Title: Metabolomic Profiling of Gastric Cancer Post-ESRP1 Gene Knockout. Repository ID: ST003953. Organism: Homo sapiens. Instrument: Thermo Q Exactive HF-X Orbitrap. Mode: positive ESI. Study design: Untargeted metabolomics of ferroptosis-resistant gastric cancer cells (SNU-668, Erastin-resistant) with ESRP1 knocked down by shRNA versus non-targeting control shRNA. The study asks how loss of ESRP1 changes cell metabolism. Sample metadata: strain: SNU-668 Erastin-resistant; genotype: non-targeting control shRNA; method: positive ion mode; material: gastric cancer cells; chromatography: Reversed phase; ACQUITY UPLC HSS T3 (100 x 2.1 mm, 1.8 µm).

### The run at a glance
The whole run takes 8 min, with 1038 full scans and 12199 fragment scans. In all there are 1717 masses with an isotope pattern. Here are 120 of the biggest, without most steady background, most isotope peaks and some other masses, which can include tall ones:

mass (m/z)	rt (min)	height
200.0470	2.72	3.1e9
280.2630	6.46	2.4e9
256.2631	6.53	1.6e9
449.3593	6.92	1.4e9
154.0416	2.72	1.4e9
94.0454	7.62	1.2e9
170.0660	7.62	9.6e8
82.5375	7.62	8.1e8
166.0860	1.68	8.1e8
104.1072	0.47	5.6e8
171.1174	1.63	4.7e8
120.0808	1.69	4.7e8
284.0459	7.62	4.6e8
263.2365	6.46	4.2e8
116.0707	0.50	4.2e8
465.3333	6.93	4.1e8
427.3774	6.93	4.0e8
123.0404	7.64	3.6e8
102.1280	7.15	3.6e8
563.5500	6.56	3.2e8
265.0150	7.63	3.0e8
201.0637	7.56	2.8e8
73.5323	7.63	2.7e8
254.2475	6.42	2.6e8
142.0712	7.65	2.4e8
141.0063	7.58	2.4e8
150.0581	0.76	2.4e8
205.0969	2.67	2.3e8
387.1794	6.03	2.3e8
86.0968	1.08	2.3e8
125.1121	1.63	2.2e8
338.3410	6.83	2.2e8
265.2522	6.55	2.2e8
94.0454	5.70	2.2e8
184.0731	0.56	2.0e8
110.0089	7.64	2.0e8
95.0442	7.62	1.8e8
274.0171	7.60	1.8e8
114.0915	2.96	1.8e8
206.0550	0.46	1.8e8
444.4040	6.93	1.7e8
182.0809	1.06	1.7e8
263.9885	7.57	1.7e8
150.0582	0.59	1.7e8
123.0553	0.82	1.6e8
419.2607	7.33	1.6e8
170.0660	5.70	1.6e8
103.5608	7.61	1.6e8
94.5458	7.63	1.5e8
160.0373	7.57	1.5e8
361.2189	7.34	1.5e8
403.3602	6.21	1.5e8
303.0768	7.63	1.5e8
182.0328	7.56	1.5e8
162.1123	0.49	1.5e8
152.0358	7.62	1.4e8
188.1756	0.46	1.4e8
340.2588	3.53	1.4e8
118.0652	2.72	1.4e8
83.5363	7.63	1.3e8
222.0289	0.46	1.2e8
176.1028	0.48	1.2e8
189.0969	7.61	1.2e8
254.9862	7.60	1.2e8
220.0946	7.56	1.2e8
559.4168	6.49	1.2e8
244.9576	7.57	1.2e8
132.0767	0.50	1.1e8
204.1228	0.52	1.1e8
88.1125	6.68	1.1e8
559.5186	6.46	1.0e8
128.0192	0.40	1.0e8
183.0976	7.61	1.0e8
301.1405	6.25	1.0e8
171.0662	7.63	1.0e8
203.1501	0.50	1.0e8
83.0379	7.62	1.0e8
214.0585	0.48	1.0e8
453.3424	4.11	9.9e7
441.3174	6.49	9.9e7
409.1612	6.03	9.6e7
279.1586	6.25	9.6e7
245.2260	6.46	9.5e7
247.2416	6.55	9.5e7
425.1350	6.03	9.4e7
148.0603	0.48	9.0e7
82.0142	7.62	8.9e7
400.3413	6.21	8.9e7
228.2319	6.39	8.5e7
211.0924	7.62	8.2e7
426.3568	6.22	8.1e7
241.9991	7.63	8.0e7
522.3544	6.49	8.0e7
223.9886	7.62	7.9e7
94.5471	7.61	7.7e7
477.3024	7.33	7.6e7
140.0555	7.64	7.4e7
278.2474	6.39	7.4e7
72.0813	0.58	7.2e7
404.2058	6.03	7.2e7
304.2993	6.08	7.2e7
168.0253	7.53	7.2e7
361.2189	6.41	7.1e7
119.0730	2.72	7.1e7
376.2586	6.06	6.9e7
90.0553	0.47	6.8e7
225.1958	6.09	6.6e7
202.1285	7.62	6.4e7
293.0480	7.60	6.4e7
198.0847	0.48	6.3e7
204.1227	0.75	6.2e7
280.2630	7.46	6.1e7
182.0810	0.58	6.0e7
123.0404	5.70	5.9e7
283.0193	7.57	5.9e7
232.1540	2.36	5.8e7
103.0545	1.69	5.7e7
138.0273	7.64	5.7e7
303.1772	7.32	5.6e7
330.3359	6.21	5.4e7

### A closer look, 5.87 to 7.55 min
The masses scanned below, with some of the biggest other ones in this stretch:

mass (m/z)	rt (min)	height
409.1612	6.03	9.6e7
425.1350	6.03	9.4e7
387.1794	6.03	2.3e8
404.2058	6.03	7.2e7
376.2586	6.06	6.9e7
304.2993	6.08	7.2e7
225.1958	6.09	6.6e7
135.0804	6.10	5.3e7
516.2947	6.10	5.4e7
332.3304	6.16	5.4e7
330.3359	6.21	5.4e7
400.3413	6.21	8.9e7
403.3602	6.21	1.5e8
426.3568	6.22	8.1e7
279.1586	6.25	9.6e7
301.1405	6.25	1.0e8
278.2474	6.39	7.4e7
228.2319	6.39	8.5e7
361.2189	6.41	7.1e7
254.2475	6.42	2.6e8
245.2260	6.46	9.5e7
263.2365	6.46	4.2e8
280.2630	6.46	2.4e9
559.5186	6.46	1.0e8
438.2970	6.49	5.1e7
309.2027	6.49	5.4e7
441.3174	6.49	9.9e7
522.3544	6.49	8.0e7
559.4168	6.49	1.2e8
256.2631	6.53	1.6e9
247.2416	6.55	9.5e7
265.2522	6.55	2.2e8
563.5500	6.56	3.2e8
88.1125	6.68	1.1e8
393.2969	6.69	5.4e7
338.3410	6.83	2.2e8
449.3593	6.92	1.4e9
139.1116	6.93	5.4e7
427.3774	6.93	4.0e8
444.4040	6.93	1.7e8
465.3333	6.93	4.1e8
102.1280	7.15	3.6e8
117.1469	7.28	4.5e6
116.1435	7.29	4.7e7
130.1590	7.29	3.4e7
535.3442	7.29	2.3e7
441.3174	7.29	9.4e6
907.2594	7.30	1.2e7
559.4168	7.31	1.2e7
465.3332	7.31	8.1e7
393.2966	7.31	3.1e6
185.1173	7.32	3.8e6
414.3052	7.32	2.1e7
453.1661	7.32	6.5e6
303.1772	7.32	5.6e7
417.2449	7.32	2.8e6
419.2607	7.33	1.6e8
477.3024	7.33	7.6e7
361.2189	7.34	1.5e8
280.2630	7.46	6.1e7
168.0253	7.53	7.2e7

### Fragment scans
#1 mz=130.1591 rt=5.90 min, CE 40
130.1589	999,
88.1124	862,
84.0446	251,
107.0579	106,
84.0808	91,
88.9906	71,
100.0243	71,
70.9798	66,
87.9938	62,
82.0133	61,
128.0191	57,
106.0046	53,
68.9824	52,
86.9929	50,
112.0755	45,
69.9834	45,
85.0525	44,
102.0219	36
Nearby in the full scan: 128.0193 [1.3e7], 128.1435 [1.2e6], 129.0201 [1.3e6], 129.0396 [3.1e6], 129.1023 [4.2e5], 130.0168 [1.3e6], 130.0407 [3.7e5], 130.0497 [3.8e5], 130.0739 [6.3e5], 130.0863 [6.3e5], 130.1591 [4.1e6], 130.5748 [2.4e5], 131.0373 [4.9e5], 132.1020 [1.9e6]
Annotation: Best ion formula, uncertain: C8H20N+. This scan alone may not settle the call. Estimated probability 0.83.
Peaks:
88.1124 C5H14N+
130.1589 C8H20N+ precursor
Ranked candidates for C8H19N [M+H]+:
Octodrine, CC(C)CCCC(C)N, p=0.14
N,N-Diisopropylethylamine, CCN(C(C)C)C(C)C, p=0.07
Octylamine, CCCCCCCCN, p=0.04
not listed, p=0.75

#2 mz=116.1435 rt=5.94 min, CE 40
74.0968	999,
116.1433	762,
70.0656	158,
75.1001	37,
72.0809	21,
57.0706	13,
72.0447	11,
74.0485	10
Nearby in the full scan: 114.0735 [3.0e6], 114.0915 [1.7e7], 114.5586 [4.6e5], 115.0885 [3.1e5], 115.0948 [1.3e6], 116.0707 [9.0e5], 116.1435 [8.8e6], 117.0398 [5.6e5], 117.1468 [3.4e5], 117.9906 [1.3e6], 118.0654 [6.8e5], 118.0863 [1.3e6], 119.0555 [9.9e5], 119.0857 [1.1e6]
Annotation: C7H18N+; most likely C7H17N as [M+H]+. No structure assigned. Estimated probability 0.88.
Peaks:
74.0968 C4H12N+
116.1433 C7H18N+ precursor

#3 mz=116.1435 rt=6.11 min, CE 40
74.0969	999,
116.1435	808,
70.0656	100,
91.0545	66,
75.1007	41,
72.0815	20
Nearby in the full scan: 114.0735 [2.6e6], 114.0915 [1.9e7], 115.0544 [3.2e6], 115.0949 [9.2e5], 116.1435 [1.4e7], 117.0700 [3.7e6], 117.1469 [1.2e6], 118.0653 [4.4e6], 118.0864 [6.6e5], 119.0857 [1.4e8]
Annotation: C7H18N+; most likely C7H17N as [M+H]+. No structure assigned. Estimated probability 0.89. Class: Organonitrogen compounds.
Peaks:
74.0969 C4H12N+
116.1435 C7H18N+ precursor
Ranked candidates for C7H17N [M+H]+:
Butylisopropylamine, CCCCNC(C)C, p=0.17
methanidyl(dipropyl)azanium, [CH2-][NH+](CCC)CCC, p=0.03
not listed, p=0.80

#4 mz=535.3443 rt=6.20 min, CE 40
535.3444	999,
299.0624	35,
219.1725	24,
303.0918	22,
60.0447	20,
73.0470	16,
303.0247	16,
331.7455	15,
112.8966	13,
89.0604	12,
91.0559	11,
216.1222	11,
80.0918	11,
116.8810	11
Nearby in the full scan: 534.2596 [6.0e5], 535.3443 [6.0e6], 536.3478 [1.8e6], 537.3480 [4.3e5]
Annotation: Reads as siloxane background ion. This scan alone may not settle the call. Estimated probability 0.93.

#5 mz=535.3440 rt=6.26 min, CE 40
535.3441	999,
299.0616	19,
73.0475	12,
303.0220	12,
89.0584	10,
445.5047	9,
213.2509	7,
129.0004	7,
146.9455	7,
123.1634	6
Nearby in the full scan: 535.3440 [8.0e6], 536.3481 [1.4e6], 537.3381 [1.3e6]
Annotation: Reads as siloxane background ion. This scan alone may not settle the call. Estimated probability 0.93.

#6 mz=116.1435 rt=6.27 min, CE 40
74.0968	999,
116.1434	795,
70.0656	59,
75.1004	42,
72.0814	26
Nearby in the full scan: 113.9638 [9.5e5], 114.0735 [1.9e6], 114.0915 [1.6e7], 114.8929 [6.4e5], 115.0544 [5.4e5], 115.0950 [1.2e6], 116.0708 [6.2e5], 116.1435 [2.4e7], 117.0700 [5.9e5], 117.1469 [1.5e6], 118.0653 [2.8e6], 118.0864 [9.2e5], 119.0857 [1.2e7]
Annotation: C7H18N+; most likely C7H17N as [M+H]+. No structure assigned. Estimated probability 0.89. Class: Organonitrogen compounds.
Peaks:
74.0968 C4H12N+
116.1434 C7H18N+ precursor
Ranked candidates for C7H17N [M+H]+:
Butylisopropylamine, CCCCNC(C)C, p=0.17
methanidyl(dipropyl)azanium, [CH2-][NH+](CCC)CCC, p=0.03
not listed, p=0.80

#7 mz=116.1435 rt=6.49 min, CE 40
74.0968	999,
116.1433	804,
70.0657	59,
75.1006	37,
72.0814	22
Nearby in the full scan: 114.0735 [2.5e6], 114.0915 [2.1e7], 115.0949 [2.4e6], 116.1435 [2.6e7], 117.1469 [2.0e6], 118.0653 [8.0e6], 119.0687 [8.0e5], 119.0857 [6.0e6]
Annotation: C7H18N+; most likely C7H17N as [M+H]+. No structure assigned. Estimated probability 0.89. Class: Organonitrogen compounds.
Peaks:
74.0968 C4H12N+
116.1433 C7H18N+ precursor
Ranked candidates for C7H17N [M+H]+:
Butylisopropylamine, CCCCNC(C)C, p=0.17
methanidyl(dipropyl)azanium, [CH2-][NH+](CCC)CCC, p=0.03
not listed, p=0.80

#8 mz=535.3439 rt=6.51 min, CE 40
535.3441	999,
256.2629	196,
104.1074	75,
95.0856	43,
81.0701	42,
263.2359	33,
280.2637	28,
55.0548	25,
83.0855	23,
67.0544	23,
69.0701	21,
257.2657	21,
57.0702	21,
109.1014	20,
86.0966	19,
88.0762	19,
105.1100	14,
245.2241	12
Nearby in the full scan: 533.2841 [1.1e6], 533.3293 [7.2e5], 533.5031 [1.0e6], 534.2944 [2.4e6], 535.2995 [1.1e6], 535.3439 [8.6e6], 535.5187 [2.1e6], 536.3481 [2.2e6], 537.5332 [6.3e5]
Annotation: Composition C25H52NaO10+; not identified further. This ion alone may not settle the call.

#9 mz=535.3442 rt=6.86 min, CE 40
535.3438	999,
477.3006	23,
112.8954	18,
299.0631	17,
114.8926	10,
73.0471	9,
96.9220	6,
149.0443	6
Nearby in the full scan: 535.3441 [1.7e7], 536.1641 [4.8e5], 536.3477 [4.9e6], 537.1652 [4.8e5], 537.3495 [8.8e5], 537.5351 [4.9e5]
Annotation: Reads as siloxane background ion. This scan alone may not settle the call. Estimated probability 0.93.

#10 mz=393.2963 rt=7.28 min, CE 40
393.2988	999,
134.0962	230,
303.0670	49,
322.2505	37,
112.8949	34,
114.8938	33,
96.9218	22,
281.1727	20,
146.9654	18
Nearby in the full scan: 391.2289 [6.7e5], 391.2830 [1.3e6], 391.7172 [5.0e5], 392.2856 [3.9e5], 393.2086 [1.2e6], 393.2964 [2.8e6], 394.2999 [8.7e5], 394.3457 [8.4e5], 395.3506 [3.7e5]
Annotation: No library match. No confident formula. Small ions: 134.0962 C9H12N+.

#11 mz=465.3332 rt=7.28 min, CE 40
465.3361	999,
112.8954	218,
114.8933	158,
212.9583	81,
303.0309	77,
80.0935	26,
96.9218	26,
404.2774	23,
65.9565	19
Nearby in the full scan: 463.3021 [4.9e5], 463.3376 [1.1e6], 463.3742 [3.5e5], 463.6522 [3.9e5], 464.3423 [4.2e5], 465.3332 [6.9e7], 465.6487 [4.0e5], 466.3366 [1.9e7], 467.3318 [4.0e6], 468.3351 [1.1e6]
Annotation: Composition C26H50KO4+; not identified further. This ion alone may not settle the call.

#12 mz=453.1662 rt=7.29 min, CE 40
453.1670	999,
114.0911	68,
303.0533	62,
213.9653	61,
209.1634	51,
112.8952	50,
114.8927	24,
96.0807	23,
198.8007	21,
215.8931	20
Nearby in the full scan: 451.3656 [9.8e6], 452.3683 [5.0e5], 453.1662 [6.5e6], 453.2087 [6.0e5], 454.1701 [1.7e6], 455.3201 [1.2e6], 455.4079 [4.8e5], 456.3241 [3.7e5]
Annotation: Best ion formula, uncertain: C24H30KO6+. This ion alone may not settle the call.

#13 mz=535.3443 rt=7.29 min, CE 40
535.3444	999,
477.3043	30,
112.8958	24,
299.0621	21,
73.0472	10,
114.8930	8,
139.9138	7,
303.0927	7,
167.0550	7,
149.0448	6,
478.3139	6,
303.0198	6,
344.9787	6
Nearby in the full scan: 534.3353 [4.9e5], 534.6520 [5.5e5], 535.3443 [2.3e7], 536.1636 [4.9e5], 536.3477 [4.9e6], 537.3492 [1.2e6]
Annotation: Reads as siloxane background ion. Estimated probability 0.95.

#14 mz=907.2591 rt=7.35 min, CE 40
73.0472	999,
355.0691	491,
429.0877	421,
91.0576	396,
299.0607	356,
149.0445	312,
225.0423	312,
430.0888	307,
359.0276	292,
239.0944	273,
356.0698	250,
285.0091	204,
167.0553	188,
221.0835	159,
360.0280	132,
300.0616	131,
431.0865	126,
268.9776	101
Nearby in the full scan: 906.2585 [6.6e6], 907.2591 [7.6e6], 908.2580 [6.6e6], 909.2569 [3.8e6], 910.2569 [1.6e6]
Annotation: Reads as siloxane background ion. Estimated probability 0.95.

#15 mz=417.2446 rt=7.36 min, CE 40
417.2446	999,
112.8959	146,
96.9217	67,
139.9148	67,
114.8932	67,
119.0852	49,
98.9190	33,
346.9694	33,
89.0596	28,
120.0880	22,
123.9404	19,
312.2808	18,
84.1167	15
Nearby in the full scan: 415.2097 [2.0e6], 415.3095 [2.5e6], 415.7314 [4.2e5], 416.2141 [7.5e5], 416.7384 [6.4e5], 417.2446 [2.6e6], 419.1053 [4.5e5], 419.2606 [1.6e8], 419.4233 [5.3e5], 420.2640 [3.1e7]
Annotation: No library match. No confident formula. Small ions: 119.0852 C9H11+, 89.0596 C4H9O2+. Commonly read as 89.0596 (polyethylene glycol unit), though other structures fit.

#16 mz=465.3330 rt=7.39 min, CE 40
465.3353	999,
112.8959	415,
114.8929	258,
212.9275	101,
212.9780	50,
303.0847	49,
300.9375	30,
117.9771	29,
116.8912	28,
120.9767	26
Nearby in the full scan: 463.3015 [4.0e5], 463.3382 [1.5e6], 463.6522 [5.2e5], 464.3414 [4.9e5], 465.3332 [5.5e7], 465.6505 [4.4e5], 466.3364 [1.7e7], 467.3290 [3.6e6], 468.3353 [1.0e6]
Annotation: Composition C26H50KO4+; not identified further. This ion alone may not settle the call.

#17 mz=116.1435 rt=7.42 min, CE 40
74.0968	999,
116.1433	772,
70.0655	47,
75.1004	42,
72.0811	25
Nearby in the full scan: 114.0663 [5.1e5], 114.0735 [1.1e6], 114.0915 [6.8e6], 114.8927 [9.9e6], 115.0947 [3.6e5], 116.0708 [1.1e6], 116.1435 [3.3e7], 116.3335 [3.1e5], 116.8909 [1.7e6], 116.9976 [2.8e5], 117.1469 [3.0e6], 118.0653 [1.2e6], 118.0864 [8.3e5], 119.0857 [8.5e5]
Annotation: C7H18N+; most likely C7H17N as [M+H]+. No structure assigned. Estimated probability 0.89. Class: Organonitrogen compounds.
Peaks:
74.0968 C4H12N+
116.1433 C7H18N+ precursor
Ranked candidates for C7H17N [M+H]+:
Butylisopropylamine, CCCCNC(C)C, p=0.17
methanidyl(dipropyl)azanium, [CH2-][NH+](CCC)CCC, p=0.03
not listed, p=0.80

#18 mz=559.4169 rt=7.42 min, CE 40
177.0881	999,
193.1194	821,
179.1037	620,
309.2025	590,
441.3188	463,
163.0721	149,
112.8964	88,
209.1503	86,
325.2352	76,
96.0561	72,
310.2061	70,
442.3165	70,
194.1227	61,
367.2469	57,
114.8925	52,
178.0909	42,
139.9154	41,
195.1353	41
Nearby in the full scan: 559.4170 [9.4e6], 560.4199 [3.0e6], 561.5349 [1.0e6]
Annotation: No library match. Formula candidates: C27H55N6O6+ 0.10. Small ions: 96.0561 C4H6N3+.

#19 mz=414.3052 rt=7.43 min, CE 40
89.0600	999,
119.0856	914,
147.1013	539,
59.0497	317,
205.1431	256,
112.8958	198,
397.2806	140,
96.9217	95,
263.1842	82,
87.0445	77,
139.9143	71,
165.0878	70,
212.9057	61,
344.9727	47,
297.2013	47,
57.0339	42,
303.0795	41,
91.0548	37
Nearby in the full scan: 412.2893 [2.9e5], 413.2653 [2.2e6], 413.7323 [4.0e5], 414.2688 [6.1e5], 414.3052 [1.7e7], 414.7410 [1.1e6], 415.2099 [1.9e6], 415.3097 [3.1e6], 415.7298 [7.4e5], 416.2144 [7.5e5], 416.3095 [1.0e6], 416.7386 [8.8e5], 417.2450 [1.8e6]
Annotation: C19H44NO8+; most likely C19H40O8 as [M+NH4]+. No structure assigned. Estimated probability 0.76.
Peaks:
57.0339 C3H5O+
59.0497 C3H7O+
87.0445 C4H7O2+
89.0600 C4H9O2+
119.0856 C9H11+
147.1013 C7H15O3+
205.1431 C10H21O4+
397.2806 C19H41O8+

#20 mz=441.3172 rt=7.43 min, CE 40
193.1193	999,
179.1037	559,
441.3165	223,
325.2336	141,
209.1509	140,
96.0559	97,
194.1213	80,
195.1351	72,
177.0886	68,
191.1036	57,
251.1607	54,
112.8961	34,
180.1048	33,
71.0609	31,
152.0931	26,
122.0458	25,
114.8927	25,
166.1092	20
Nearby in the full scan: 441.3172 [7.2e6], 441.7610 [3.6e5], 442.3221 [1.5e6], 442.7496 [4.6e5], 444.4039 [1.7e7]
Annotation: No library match. Formula candidates: C21H41N6O4+ 0.15. Small ions: 96.0559 C4H6N3+.

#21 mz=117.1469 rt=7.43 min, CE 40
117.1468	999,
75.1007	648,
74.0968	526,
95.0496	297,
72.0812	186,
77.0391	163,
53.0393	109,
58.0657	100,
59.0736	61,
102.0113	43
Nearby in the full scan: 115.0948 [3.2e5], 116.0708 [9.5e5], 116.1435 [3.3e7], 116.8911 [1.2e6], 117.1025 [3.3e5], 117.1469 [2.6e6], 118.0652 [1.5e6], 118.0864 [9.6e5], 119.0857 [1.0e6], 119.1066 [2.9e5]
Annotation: Composition C7H18N+; not identified further. The selected precursor is its M+1 isotope peak.

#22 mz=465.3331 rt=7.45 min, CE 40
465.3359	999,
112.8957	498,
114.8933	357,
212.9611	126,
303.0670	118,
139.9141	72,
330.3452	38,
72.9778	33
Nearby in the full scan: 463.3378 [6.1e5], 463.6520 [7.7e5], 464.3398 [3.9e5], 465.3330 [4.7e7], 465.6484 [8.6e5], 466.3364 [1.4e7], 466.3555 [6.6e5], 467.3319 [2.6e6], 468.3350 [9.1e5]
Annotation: Composition C26H50KO4+; not identified further. This ion alone may not settle the call. Much of the strong signal is not assigned to this ion.

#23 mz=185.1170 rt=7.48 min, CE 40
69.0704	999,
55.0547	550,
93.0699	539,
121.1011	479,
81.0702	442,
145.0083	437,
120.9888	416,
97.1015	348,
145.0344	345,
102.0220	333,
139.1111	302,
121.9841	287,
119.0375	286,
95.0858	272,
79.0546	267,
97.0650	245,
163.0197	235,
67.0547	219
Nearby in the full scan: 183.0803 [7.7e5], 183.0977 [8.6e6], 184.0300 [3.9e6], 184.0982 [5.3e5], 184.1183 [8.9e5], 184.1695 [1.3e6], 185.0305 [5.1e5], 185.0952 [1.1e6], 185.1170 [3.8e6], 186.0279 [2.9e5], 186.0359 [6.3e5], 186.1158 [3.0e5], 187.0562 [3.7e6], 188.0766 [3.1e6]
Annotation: Composition C10H17O3+; not identified further. Possibly formed in the source. Estimated probability 0.99.
Peaks:
55.0547 C4H7+
67.0547 C5H7+
69.0704 C5H9+
79.0546 C6H7+
81.0702 C6H9+
93.0699 C7H9+
95.0858 C7H11+
97.0650 C6H9O+
97.1015 C7H13+
121.1011 C9H13+
139.1111 C9H15O+

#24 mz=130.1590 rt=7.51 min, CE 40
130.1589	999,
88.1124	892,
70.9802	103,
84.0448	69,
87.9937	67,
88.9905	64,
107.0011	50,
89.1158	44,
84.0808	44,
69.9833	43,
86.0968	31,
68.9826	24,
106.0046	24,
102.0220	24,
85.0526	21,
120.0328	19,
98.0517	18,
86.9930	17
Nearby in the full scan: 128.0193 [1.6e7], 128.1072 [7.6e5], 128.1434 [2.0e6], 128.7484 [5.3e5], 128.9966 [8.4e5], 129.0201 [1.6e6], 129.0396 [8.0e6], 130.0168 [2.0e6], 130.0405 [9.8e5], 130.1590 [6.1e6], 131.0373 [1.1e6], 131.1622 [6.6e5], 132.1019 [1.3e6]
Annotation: Best ion formula, uncertain: C8H20N+. This spectrum alone may not be enough to confirm it. Estimated probability 0.84.
Peaks:
88.1124 C5H14N+
130.1589 C8H20N+ precursor

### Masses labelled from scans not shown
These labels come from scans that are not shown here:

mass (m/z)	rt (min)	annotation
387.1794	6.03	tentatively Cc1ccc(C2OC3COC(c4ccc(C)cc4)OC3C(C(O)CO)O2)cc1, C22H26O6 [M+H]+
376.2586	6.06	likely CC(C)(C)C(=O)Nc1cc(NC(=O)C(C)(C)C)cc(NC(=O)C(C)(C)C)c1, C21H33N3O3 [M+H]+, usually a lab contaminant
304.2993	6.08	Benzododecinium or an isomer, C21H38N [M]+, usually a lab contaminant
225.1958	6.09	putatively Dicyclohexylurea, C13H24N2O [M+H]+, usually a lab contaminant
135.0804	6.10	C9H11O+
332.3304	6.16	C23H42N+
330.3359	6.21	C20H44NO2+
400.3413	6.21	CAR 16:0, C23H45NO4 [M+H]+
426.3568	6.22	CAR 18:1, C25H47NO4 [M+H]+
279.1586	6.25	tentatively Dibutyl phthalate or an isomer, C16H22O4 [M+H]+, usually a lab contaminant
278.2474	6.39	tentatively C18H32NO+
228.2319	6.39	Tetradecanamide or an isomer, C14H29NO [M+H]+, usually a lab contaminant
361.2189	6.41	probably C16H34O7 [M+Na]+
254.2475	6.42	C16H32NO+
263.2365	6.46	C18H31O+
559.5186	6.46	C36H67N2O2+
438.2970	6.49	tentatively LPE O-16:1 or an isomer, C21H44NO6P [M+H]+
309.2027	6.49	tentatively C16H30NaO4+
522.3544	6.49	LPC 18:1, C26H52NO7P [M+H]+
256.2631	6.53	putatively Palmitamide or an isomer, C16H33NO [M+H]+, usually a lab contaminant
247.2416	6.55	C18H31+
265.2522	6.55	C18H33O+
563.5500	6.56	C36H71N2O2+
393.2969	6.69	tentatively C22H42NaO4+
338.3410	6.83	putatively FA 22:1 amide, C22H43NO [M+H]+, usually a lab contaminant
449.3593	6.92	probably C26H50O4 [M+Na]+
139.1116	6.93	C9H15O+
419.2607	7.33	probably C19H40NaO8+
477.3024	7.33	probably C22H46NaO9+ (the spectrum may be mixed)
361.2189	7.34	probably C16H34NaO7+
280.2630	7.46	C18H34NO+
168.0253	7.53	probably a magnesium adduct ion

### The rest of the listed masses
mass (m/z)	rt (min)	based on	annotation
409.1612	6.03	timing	probably [M+Na]+ of the molecule that gives 387.1794 (C22H26O6)
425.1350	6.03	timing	probably [M+K]+ of the molecule that gives 387.1794 (C22H26O6)
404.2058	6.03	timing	probably [M+NH4]+ of the molecule that gives 387.1794 (C22H26O6)
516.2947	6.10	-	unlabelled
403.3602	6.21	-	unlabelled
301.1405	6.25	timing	probably [M+Na]+ of the molecule that gives 279.1586 (tentatively Dibutyl phthalate or an isomer), usually a lab contaminant
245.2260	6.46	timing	probably [M+H-H2O]+ of the molecule that gives 263.2365 (C18H30O)
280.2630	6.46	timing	probably [M+NH4]+ of the molecule that gives 263.2365 (C18H30O)
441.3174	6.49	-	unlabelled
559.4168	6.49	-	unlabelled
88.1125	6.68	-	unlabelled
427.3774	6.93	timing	probably [M+H]+ of the molecule that gives 449.3593 (C26H50O4)
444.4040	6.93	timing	probably [M+NH4]+ of the molecule that gives 449.3593 (C26H50O4)
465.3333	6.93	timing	probably [M+K]+ of the molecule that gives 449.3593 (C26H50O4)
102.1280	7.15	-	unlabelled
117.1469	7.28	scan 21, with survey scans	probably an isotope peak of 116.1435
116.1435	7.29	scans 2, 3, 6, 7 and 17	probably C7H17N [M+H]+
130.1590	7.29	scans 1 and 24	tentatively C8H20N+
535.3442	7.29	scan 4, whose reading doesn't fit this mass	unlabelled
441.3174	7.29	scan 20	unlabelled
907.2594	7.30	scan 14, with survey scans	probably an isotope peak of 906.2587
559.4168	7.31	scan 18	unlabelled
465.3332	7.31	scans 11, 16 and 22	probably C26H50KO4+
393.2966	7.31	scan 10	unlabelled
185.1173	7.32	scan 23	C10H17O3+
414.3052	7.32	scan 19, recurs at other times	probably C19H40O8 [M+NH4]+ (perhaps background, or a peak's tail)
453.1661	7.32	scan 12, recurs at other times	tentatively C24H30KO6+ (perhaps background, or a peak's tail)
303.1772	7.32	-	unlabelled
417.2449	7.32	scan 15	unlabelled

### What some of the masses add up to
- At 6.03 min, 4 masses probably come from one molecule, tentatively Cc1ccc(C2OC3COC(c4ccc(C)cc4)OC3C(C(O)CO)O2)cc1 (C22H26O6): 387.1794 [M+H]+, 409.1612 [M+Na]+, 404.2058 [M+NH4]+ and 425.1350 [M+K]+.
- At 6.25 min, 2 masses probably come from one molecule, tentatively Dibutyl phthalate or an isomer (C16H22O4), usually a lab contaminant: 279.1586 [M+H]+ and 301.1405 [M+Na]+.
- At 6.46 min, 3 masses probably come from one molecule, C18H30O: 263.2365 [M+H]+, 280.2630 [M+NH4]+ and 245.2260 [M+H-H2O]+.
- At 6.92 min, 4 masses probably come from one molecule, C26H50O4: 449.3593 [M+Na]+, 427.3774 [M+H]+, 444.4040 [M+NH4]+ and 465.3333 [M+K]+.